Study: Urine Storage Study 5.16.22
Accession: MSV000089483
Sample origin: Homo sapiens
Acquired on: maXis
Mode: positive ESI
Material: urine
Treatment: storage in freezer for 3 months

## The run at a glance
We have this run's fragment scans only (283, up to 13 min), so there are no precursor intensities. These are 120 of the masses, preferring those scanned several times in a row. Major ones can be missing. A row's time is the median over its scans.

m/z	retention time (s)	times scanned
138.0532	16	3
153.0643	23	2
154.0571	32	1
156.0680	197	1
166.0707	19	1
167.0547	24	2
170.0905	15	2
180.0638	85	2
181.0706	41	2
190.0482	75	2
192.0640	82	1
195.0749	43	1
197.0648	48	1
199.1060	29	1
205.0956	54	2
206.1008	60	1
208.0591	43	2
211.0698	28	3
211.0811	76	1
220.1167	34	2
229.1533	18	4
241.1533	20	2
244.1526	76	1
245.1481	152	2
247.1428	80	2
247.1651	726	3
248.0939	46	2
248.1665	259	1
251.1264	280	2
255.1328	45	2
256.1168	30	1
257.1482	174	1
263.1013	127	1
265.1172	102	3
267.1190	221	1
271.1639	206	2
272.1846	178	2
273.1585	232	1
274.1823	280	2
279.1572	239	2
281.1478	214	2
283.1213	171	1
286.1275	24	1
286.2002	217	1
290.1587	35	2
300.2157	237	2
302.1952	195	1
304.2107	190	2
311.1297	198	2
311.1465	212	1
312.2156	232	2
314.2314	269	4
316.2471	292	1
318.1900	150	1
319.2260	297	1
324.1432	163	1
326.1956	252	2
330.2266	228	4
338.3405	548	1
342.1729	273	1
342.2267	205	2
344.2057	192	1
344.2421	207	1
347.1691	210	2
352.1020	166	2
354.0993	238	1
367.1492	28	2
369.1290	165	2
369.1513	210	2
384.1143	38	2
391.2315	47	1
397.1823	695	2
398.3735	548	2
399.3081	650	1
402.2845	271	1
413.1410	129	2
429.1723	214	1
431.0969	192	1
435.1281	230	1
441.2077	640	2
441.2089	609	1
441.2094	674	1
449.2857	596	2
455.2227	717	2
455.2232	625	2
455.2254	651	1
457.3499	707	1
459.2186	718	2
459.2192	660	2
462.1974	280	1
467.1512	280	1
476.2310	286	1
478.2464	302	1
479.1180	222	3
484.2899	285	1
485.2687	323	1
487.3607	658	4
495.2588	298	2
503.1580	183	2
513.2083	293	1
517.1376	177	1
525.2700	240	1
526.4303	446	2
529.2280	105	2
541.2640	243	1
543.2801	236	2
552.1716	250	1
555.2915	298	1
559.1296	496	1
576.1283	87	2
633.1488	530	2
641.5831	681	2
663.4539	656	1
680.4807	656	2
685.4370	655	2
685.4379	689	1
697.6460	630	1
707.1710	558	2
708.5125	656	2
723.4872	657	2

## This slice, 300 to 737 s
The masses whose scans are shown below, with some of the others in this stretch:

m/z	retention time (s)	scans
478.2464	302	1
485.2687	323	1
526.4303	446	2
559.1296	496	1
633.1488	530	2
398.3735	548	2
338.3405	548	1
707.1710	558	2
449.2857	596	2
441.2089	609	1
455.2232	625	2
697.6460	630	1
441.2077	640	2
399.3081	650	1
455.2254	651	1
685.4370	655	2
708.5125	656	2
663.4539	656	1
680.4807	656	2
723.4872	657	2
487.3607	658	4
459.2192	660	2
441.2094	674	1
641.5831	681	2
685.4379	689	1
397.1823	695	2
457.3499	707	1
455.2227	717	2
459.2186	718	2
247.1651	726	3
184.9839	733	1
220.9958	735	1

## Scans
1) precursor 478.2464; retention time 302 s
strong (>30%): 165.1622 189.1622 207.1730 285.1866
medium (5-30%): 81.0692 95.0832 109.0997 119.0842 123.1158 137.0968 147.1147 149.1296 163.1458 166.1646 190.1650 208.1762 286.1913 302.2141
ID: Losses from the precursor: C6H8O6 to 302.2141. Fragments with one fitting formula: 165.1622 C12H21+, 123.1158 C9H15+, 119.0842 C9H11+, 109.0997 C8H13+, 81.0692 C6H9+.

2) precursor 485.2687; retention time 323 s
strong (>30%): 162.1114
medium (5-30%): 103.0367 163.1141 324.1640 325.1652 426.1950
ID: Losses from the precursor: C3H9N to 426.1950. Fragments with one fitting formula: 103.0367 C4H7O3+.

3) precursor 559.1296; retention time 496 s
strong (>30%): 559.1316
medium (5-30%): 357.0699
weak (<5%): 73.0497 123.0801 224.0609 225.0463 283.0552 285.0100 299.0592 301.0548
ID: Reads as siloxane background ion. A better scan would help confirm this.

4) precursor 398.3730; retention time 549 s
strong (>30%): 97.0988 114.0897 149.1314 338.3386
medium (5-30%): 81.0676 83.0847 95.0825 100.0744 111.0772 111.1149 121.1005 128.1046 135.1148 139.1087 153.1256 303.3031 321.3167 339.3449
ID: Fragments with one fitting formula: 149.1314 C11H17+, 121.1005 C9H13+, 111.1149 C8H15+, 97.0988 C7H13+, 83.0847 C6H11+. Formula candidates: C23H48N3O2+ 0.12.

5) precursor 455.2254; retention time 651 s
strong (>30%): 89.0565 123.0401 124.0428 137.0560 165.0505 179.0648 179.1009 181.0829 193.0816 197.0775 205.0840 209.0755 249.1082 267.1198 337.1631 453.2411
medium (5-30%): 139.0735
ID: Best ion formula, uncertain: C24H31N4O5+. A better scan would help confirm this.
Peak formulas, by exact mass: m/z 139.0735 C8H11O2+ | m/z 179.0648 C5H11N2O5+ | m/z 179.1009 C6H15N2O4+ | m/z 181.0829 C10H13O3+ | m/z 205.0840 C12H13O3+ | m/z 249.1082 C14H17O4+ | m/z 337.1631 C19H21N4O2+

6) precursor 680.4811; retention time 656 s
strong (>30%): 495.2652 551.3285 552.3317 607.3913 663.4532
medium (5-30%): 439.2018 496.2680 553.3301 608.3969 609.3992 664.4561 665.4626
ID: Best ion formula, uncertain: C42H67NO4P+.

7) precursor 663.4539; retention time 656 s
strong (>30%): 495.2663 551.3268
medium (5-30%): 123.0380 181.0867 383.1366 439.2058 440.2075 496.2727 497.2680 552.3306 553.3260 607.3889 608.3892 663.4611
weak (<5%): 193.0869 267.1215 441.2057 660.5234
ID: Level 2: Tris(2,4-di-tert-butylphenyl)phosphate | C42H63O4P | [M+H]+ | CC(C)(C)c1ccc(OP(=O)(Oc2ccc(C(C)(C)C)cc2C(C)(C)C)Oc2ccc(C(C)(C)C)cc2C(C)(C)C)c(C(C)(C)C)c1 Regioisomers cannot be ruled out by MS2.
Peak formulas, by exact mass: m/z 383.1366 C22H24O4P+ | m/z 551.3268 C34H48O4P+ | m/z 607.3889 C38H56O4P+

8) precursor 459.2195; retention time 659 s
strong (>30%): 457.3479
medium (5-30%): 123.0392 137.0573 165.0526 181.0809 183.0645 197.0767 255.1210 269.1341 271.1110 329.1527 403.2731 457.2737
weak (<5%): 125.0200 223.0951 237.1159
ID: Probably not a sample metabolite as such: magnesium adduct ion, MgC16H38N3O8Cl+. A better scan would help confirm this.

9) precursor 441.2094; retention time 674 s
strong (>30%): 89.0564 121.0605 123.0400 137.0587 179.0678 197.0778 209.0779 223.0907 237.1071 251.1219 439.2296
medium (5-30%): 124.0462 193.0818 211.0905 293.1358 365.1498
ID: Ion C20H34NaO9+, likely [M+Na]+ of C20H34O9; structure open. A better scan would help confirm this.
Peak formulas, by exact mass: m/z 121.0605 C6H10NaO+ | m/z 123.0400 C5H8NaO2+ | m/z 137.0587 C8H9O2+ | m/z 179.0678 C10H11O3+ | m/z 193.0818 C9H14NaO3+ | m/z 211.0905 C9H16NaO4+ | m/z 223.0907 C10H16NaO4+ | m/z 237.1071 C11H18NaO4+ | m/z 251.1219 C12H20NaO4+

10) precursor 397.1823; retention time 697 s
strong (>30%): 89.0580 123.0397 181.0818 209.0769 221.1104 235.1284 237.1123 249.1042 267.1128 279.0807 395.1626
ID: Ion C18H30NaO8+, likely [M+Na]+ of C18H30O8; structure open. A better scan would help confirm this.
Peak formulas, by exact mass: m/z 89.0580 C4H9O2+ | m/z 123.0397 C5H8NaO2+ | m/z 181.0818 C8H14NaO3+ | m/z 235.1284 C12H20NaO3+ | m/z 279.0807 C12H16NaO6+

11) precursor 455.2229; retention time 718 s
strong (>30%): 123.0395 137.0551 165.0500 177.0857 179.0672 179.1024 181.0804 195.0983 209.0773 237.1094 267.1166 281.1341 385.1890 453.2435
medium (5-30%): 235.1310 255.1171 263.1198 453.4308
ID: Best ion formula, uncertain: C21H36NaO9+. This spectrum alone may not be enough to confirm it.
Peak formulas, by exact mass: m/z 123.0395 C5H8NaO2+ | m/z 137.0551 C6H10NaO2+ | m/z 165.0500 C7H10NaO3+ | m/z 177.0857 C9H14NaO2+ | m/z 179.1024 C9H16NaO2+ | m/z 181.0804 C8H14NaO3+ | m/z 235.1310 C14H19O3+ | m/z 237.1094 C13H17O4+ | m/z 255.1171 C11H20NaO5+ | m/z 267.1166 C12H20NaO5+

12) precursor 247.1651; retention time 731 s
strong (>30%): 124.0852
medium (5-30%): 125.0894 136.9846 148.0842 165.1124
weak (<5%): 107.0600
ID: Best ion formula, uncertain: C12H19N6+.
Peak formulas, by exact mass: m/z 107.0600 C6H7N2+ | m/z 124.0852 C6H10N3+ | m/z 148.0842 C8H10N3+ | m/z 165.1124 C8H13N4+

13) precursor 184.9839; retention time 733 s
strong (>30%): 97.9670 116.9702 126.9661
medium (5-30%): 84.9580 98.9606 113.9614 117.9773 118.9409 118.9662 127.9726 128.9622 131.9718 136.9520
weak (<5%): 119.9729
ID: Reads as inorganic or metal-containing ion.

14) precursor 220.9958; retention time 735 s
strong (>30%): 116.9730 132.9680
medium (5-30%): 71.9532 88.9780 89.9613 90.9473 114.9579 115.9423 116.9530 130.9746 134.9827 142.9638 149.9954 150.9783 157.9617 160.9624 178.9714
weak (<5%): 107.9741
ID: Reads as inorganic or metal-containing ion.

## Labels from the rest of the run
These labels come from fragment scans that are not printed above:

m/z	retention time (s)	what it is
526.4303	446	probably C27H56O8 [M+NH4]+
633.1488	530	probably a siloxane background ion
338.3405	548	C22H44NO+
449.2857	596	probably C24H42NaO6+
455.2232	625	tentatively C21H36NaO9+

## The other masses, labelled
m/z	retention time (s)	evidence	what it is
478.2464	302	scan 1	unlabelled
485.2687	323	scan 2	unlabelled
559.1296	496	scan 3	probably a siloxane background ion
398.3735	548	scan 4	unlabelled
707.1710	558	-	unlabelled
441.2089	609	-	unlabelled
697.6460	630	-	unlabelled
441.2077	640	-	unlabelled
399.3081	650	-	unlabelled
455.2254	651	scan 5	tentatively C24H31N4O5+
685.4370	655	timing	probably [M+Na]+ of the molecule that gives 663.4539 (putatively Tris(2,4-di-tert-butylphenyl)phosphate), usually a lab contaminant
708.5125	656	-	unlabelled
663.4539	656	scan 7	putatively Tris(2,4-di-tert-butylphenyl)phosphate, C42H63O4P [M+H]+, usually a lab contaminant
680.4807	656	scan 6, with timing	probably [M+NH4]+ of the molecule that gives 663.4539 (putatively Tris(2,4-di-tert-butylphenyl)phosphate), usually a lab contaminant
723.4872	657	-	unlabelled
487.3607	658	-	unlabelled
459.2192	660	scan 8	probably a magnesium adduct ion
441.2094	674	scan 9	probably C20H34O9 [M+Na]+
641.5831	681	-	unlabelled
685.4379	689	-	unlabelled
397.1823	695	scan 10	probably C18H30O8 [M+Na]+
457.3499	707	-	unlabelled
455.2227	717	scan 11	tentatively C21H36NaO9+
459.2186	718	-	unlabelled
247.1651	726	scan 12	tentatively C12H19N6+
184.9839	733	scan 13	probably an inorganic or metal-containing ion
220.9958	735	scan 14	probably an inorganic or metal-containing ion

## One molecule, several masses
- At 656 s, 3 masses probably come from one molecule, putatively Tris(2,4-di-tert-butylphenyl)phosphate (C42H63O4P), usually a lab contaminant: 663.4539 [M+H]+, 685.4370 [M+Na]+ and 680.4807 [M+NH4]+.